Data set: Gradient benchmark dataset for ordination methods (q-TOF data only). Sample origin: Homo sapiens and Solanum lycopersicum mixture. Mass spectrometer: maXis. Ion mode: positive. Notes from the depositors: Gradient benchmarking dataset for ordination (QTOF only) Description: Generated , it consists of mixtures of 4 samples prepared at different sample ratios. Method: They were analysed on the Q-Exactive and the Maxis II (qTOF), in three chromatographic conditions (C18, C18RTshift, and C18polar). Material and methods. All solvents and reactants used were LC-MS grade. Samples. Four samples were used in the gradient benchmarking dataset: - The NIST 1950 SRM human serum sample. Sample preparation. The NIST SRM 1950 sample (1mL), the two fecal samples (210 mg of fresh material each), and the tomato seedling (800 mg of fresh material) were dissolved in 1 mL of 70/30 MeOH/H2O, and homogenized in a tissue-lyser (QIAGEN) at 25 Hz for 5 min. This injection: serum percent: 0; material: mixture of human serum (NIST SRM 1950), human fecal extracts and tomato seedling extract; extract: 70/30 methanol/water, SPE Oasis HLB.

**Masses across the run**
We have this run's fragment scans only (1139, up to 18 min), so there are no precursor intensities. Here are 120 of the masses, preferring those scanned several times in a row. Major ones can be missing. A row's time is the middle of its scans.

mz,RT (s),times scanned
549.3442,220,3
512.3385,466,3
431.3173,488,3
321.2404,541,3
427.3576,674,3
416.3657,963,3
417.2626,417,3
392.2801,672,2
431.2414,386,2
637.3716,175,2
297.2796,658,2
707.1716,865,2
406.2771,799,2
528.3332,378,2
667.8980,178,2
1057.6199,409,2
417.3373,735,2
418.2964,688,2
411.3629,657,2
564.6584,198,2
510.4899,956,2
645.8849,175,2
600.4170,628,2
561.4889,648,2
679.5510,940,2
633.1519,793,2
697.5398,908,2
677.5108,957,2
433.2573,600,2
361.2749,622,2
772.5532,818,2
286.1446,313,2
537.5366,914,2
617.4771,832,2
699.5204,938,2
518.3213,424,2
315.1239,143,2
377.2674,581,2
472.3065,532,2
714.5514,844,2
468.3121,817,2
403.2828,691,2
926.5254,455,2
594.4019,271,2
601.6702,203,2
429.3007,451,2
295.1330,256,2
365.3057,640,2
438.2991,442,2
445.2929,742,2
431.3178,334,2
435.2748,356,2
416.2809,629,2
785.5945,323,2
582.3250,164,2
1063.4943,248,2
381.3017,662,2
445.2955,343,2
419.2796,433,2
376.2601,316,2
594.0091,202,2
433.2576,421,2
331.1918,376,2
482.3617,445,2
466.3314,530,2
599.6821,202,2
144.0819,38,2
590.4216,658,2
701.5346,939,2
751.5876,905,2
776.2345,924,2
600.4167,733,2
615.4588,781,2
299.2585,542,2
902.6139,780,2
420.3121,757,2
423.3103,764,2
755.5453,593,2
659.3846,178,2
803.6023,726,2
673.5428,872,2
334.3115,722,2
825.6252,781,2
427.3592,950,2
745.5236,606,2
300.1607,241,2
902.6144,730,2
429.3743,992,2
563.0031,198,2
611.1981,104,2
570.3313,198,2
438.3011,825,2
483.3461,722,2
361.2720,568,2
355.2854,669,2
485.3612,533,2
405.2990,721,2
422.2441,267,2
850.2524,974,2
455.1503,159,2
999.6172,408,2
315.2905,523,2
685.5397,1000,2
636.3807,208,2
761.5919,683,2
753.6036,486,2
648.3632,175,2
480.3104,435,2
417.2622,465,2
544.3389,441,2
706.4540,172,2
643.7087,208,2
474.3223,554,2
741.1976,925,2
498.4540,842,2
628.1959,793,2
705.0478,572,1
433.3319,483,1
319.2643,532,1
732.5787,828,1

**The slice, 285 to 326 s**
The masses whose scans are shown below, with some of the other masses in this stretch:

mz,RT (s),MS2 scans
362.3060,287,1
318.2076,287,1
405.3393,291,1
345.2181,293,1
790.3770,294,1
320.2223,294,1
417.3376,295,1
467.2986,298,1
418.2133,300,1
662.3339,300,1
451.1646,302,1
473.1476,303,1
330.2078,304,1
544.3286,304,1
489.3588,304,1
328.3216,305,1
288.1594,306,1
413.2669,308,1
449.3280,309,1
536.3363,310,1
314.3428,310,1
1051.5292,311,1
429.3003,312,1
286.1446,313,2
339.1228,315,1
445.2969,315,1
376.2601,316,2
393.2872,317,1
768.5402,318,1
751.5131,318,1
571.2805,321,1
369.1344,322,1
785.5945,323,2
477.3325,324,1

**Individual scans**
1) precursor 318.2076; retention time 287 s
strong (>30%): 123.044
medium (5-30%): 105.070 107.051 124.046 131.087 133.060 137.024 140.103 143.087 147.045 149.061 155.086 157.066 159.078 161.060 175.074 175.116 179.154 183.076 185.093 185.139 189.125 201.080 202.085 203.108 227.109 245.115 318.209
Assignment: Composition C19H28NO3+; not identified further. (p = 0.97).
Peak formulas, by exact mass:
105.070 C8H9+
123.044 C7H7O2+
137.024 C7H5O3+
143.087 C11H11+
147.045 C9H7O2+
149.061 C9H9O2+
155.086 C12H11+
161.060 C10H9O2+
203.108 C13H15O2+
318.209 C19H28NO3+ precursor

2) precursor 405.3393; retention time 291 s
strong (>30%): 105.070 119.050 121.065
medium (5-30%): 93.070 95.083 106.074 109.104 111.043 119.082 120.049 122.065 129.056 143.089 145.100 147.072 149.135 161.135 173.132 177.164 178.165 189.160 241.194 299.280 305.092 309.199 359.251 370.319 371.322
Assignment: Best ion formula, uncertain: C26H45O3+. A better scan would help confirm this. (p = 0.77).
Peak formulas, by exact mass:
93.070 C7H9+
105.070 C8H9+
111.043 C6H7O2+
119.050 C8H7O+
121.065 C8H9O+
173.132 C13H17+
177.164 C13H21+

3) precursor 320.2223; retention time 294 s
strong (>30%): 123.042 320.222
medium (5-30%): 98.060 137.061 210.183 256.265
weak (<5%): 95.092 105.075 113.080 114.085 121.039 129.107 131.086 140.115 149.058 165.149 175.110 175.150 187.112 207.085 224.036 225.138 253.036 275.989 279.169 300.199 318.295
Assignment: Best ion formula, uncertain: C19H30NO3+.

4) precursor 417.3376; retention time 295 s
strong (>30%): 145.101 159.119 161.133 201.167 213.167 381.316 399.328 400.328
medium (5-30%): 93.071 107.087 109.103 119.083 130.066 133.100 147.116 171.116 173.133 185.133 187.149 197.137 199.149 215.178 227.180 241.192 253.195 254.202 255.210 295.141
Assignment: Composition C27H45O3+; not identified further.

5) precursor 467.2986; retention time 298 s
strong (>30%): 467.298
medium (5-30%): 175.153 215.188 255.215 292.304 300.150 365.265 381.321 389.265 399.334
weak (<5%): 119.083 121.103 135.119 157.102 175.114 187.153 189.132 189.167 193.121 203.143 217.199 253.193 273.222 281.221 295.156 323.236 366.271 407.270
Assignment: Low-mass fragments fit 157.102 C12H13+. Formula: undetermined. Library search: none.

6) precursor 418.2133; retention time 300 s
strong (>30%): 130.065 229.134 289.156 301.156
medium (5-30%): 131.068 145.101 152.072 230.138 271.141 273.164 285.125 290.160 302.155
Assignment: C25H28N3O3+; most likely C25H27N3O3 as [M+H]+. No structure assigned. (p = 0.86).
Peak formulas, by exact mass:
130.065 C9H8N+
145.101 C11H13+
152.072 C8H10NO2+
229.134 C14H17N2O+
273.164 C21H21+
289.156 C16H21N2O3+
301.156 C17H21N2O3+
302.155 C21H20NO+

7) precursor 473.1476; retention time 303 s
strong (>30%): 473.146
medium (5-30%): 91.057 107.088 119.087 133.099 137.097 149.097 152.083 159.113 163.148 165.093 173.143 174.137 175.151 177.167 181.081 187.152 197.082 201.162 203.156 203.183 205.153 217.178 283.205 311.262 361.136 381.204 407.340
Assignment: Composition C22H27ClN2NaO6+; not identified further. This ion alone may not settle the call.

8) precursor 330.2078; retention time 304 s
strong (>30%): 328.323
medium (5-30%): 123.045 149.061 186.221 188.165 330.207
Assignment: Best ion formula, uncertain: C20H28NO3+. A better scan would help confirm this. Much of the strong signal is not assigned to this ion.

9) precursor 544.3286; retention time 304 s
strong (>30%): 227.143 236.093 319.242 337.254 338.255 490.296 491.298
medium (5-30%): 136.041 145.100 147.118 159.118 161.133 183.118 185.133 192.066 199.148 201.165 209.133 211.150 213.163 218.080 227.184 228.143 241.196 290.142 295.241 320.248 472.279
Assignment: C31H46NO7+; most likely C31H45NO7 as [M+H]+. No structure assigned. (p = 0.97).
Ranked candidates for C31H45NO7 [M+H]+:
CC(CCC(=O)Nc1ccc(O)c(C(=O)O)c1)C1CCC2C3C(O)CC4CC(O)CCC4(C)C3CC(O)C12C (in silico), p=0.19
other, p=0.81
Peak formulas, by exact mass:
161.133 C12H17+
183.118 C14H15+
185.133 C14H17+
192.066 C10H10NO3+
199.148 C15H19+
201.165 C15H21+
209.133 C16H17+
227.143 C16H19O+
236.093 C12H14NO4+
241.196 C18H25+
295.241 C22H31+
319.242 C24H31+
337.254 C24H33O+
490.296 C31H40NO4+

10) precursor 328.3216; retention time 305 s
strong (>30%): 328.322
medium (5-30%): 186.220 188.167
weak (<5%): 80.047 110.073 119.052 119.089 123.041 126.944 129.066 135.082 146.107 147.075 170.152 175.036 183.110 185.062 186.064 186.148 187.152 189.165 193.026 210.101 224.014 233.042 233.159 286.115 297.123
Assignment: Best ion formula, uncertain: C20H42NO2+.

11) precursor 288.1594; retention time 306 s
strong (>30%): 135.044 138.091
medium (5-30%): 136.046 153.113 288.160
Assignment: Tentatively Piperanine, O=C(C=CCCc1ccc2c(c1)OCO2)N1CCCCC1 (C17H21NO3, [M+H]+). (p = 0.68).
Ranked candidates for C17H21NO3 [M+H]+:
Piperanine, O=C(C=CCCc1ccc2c(c1)OCO2)N1CCCCC1, p=0.68
other, p=0.32
Peak formulas, by exact mass:
135.044 C8H7O2+
138.091 C8H12NO+
288.160 C17H22NO3+ precursor

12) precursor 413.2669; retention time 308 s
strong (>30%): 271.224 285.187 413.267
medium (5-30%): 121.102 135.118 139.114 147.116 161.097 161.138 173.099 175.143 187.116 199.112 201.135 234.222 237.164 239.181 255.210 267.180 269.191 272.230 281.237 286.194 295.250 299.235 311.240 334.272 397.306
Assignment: Best ion formula, uncertain: C24H38NaO4+.

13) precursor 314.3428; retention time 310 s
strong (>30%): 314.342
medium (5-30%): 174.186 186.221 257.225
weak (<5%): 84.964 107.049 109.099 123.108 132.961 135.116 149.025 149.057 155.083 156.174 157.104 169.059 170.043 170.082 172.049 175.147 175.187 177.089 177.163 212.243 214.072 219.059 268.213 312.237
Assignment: Composition C20H44NO+; not identified further.

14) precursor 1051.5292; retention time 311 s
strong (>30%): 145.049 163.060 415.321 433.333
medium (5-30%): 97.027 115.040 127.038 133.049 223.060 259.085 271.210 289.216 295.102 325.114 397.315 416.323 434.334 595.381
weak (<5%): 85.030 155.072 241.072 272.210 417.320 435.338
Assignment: [M+H]+ of C50H82O23; a weak lead is Gitonin, CC1CCC2(OC1)OC1CC3C4CCC5CC(OC6OC(CO)C(OC7OC(CO)C(O)C(OC8OCC(O)C(O)C8O)C7OC7OC(CO)C(O)C(O)C7O)C(O)C6O)C(O)CC5(C)C4CCC3(C)C1C2C or something close to it. (p = 0.52). Class: Steroids and steroid derivatives.
Ranked candidates for C50H82O23 [M+H]+:
Gitonin, CC1CCC2(OC1)OC1CC3C4CCC5CC(OC6OC(CO)C(OC7OC(CO)C(O)C(OC8OCC(O)C(O)C8O)C7OC7OC(CO)C(O)C(O)C7O)C(O)C6O)C(O)CC5(C)C4CCC3(C)C1C2C, p=0.12
other, p=0.88
Peak formulas, by exact mass:
115.040 C5H7O3+
133.049 C5H9O4+
145.049 C6H9O4+
163.060 C6H11O5+
223.060 C11H11O5+
289.216 C19H29O2+
295.102 C11H19O9+
325.114 C12H21O10+
415.321 C27H43O3+
417.320 C23H45O6+
433.333 C27H45O4+

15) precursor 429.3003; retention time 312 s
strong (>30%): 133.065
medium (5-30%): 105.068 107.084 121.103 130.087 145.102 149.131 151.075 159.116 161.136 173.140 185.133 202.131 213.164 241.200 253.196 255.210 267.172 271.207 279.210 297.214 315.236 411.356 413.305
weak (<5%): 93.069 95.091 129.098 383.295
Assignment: Composition C27H41O4+; not identified further. (p = 0.98).
Peak formulas, by exact mass:
133.065 C9H9O+
145.102 C11H13+
151.075 C9H11O2+
185.133 C14H17+
213.164 C16H21+
253.196 C19H25+
255.210 C19H27+
271.207 C19H27O+
279.210 C21H27+
383.295 C26H39O2+

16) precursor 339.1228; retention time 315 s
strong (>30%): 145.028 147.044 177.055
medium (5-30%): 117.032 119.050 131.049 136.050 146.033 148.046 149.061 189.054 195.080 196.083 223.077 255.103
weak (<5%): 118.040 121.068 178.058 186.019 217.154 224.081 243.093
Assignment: Demethoxycurcumin, COc1cc(C=CC(=O)CC(=O)C=Cc2ccc(O)cc2)ccc1O or a close isomer (C20H18O5, [M+H]+). (p = 0.97).
Ranked candidates for C20H18O5 [M+H]+:
Demethoxycurcumin, COc1cc(C=CC(=O)CC(=O)C=Cc2ccc(O)cc2)ccc1O, p=0.46
other, p=0.54
Peak formulas, by exact mass:
119.050 C8H7O+
131.049 C9H7O+
145.028 C9H5O2+
147.044 C9H7O2+
177.055 C10H9O3+
189.054 C11H9O3+
195.080 C14H11O+
223.077 C15H11O2+

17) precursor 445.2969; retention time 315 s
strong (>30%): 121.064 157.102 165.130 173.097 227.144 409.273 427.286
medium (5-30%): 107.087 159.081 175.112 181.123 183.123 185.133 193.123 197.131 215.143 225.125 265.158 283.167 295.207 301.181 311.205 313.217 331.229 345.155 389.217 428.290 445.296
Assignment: C27H41O5+; most likely C27H40O5 as [M+H]+. No structure assigned. (p = 0.85).
Ranked candidates for C27H40O5 [M+H]+:
CC1CCC2(OC1)OC1CC3C4CCC5=CC(O)C(O)CC5(C)C4CC(=O)C3(C)C1C2C, p=0.10
CC1CCC2(OC1)OC1CC3C4CCC5CC(=O)CCC5(C)C4CC(=O)C3(C)C1(O)C2C, p=0.05
other, p=0.85
Peak formulas, by exact mass:
121.064 C8H9O+
157.102 C12H13+
159.081 C11H11O+
173.097 C12H13O+
175.112 C12H15O+
181.123 C11H17O2+
185.133 C14H17+
193.123 C12H17O2+
215.143 C15H19O+
227.144 C16H19O+
295.207 C21H27O+
301.181 C19H25O3+
313.217 C21H29O2+
331.229 C21H31O3+
409.273 C27H37O3+
427.286 C27H39O4+
445.296 C27H41O5+ precursor

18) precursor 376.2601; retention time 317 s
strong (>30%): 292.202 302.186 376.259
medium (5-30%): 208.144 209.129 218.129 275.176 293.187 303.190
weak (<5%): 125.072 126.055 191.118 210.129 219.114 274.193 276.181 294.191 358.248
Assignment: Composition C21H34N3O3+; not identified further. (p = 0.94). Class: Benzene and substituted derivatives.
Peak formulas, by exact mass:
125.072 C6H9N2O+
126.055 C6H8NO2+
191.118 C11H15N2O+
208.144 C11H18N3O+
209.129 C11H17N2O2+
218.129 C12H16N3O+
219.114 C12H15N2O2+
274.193 C16H24N3O+
275.176 C16H23N2O2+
292.202 C16H26N3O2+
293.187 C16H25N2O3+
302.186 C17H24N3O2+
358.248 C21H32N3O2+
376.259 C21H34N3O3+ precursor

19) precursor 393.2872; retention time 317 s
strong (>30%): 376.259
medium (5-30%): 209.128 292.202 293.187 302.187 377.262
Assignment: [M+NH4]+ of C21H33N3O3; a weak lead is CC(C)(C)C(=O)Nc1cc(NC(=O)C(C)(C)C)cc(NC(=O)C(C)(C)C)c1 or something close to it. (p = 0.52). Class: Benzene and substituted derivatives.
Ranked candidates for C21H33N3O3 [M+NH4]+:
CC(C)(C)C(=O)Nc1cc(NC(=O)C(C)(C)C)cc(NC(=O)C(C)(C)C)c1, p=0.39
N-[3,5-bis(2-methylbutanoylamino)phenyl]-2-methylbutanamide, CCC(C)C(=O)Nc1cc(NC(=O)C(C)CC)cc(NC(=O)C(C)CC)c1, p=0.05
other, p=0.56
Peak formulas, by exact mass:
209.128 C11H17N2O2+
292.202 C16H26N3O2+
293.187 C16H25N2O3+
302.187 C19H26O3+•
376.259 C21H34N3O3+

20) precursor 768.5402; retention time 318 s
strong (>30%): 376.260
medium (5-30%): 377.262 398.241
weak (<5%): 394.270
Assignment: Appears at about the same time as scan 19, and the two masses fit one molecule, C21H33N3O3, as [M+NH4]+ there and [2M+NH4]+ here. Tentatively CC(C)(C)C(=O)Nc1cc(NC(=O)C(C)(C)C)cc(NC(=O)C(C)(C)C)c1 (C21H33N3O3, [2M+NH4]+). (p = 0.64). Class: Benzene and substituted derivatives. This ion alone may not settle the call.
Peak formulas, by exact mass:
376.260 C21H34N3O3+
394.270 C21H36N3O4+

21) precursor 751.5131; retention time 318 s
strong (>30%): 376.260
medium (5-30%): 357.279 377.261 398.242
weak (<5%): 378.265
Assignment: Appears at about the same time as scan 19, and the two masses fit one molecule, C21H33N3O3, as [M+NH4]+ there and [2M+H]+ here. Tentatively CC(C)(C)C(=O)Nc1cc(NC(=O)C(C)(C)C)cc(NC(=O)C(C)(C)C)c1 (C21H33N3O3, [2M+H]+). This ion alone may not settle the call. (p = 0.54).
Peak formulas, by exact mass:
357.279 C24H37O2+
376.260 C21H34N3O3+

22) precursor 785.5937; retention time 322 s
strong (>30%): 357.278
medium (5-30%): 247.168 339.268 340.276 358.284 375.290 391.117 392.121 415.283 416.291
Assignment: Composition C48H81O8+; not identified further. (p = 1.00).
Ranked candidates for C24H40O4 [2M+H]+:
Hyodeoxycholic acid, CC(CCC(=O)O)C1CCC2C3CC(O)C4CC(O)CCC4(C)C3CCC12C, p=0.27
Deoxycholic acid, CC(CCC(=O)O)C1CCC2C3CCC4CC(O)CCC4(C)C3CC(O)C12C, p=0.13
CC(CCC(=O)O)C1CCC2C3CCC4CC(O)CCC4(C)C3C(O)CC12C, p=0.09
ChenoDeoxyCholic acid, CC(CCC(=O)O)C1CCC2C3C(O)CC4CC(O)CCC4(C)C3CCC12C, p=0.08
1beta,3alpha-Dihydroxy-5beta-cholan-24-oic Acid, CC(CCC(=O)O)C1CCC2C3CCC4CC(O)CC(O)C4(C)C3CCC12C, p=0.06
other, p=0.37
Peak formulas, by exact mass:
339.268 C24H35O+
357.278 C24H37O2+
375.290 C24H39O3+
415.283 C26H39O4+

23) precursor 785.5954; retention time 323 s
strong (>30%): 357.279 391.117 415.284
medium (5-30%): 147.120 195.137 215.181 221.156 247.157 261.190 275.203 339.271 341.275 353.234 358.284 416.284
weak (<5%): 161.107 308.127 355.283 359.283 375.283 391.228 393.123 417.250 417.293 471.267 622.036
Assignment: Composition C48H81O8+; not identified further. A better scan would help confirm this. (p = 0.90).
Peak formulas, by exact mass:
195.137 C12H19O2+
353.234 C20H33O5+
357.279 C24H37O2+
391.228 C26H31O3+
415.284 C26H39O4+
417.250 C21H37O8+

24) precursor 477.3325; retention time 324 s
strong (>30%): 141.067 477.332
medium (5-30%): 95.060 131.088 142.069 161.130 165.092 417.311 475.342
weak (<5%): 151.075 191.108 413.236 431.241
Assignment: Best ion formula, uncertain: C27H45N2O5+. (p = 0.54).
Peak formulas, by exact mass:
95.060 C5H7N2+
141.067 C6H9N2O2+
151.075 C9H11O2+
417.311 C25H41N2O3+
477.332 C27H45N2O5+ precursor

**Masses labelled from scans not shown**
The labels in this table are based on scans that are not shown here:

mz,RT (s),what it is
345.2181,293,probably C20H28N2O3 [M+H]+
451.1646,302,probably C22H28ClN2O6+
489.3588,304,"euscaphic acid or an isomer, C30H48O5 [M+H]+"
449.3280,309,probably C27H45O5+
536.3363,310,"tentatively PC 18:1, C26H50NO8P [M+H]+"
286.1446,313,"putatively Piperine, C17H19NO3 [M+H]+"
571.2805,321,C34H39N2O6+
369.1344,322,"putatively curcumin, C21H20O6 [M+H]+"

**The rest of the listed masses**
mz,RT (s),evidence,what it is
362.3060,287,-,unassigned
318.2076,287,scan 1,C19H28NO3+
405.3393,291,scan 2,tentatively C26H45O3+
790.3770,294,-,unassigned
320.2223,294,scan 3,tentatively C19H30NO3+
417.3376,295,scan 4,probably C27H45O3+
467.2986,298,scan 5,unassigned
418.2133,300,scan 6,probably C25H27N3O3 [M+H]+
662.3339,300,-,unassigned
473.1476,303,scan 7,probably C22H27ClN2NaO6+
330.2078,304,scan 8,tentatively C20H28NO3+ (the spectrum may be mixed)
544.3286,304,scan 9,probably C31H45NO7 [M+H]+
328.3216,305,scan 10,tentatively C20H42NO2+
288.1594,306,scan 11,"tentatively Piperanine, C17H21NO3 [M+H]+"
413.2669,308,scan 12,tentatively C24H38NaO4+
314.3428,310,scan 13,probably C20H44NO+
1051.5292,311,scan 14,"tentatively Gitonin or an isomer, C50H82O23 [M+H]+"
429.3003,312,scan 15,C27H41O4+
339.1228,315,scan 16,"Demethoxycurcumin or an isomer, C20H18O5 [M+H]+"
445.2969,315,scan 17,probably C27H40O5 [M+H]+
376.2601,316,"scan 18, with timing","probably [M+H]+ of the molecule that gives 393.2872 (C21H33N3O3), usually a lab contaminant"
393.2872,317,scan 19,"tentatively CC(C)(C)C(=O)Nc1cc(NC(=O)C(C)(C)C)cc(NC(=O)C(C)(C)C)c1 or an isomer, C21H33N3O3 [M+NH4]+, usually a lab contaminant"
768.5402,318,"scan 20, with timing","probably [2M+NH4]+ of the molecule that gives 393.2872 (C21H33N3O3), usually a lab contaminant"
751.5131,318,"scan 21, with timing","probably [2M+H]+ of the molecule that gives 393.2872 (C21H33N3O3), usually a lab contaminant"
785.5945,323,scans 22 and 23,C48H81O8+
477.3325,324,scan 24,tentatively C27H45N2O5+

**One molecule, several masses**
- At 317 s, 4 masses probably come from one molecule, tentatively CC(C)(C)C(=O)Nc1cc(NC(=O)C(C)(C)C)cc(NC(=O)C(C)(C)C)c1 or an isomer (C21H33N3O3), usually a lab contaminant: 393.2872 [M+NH4]+, 376.2601 [M+H]+, 751.5131 [2M+H]+ and 768.5402 [2M+NH4]+.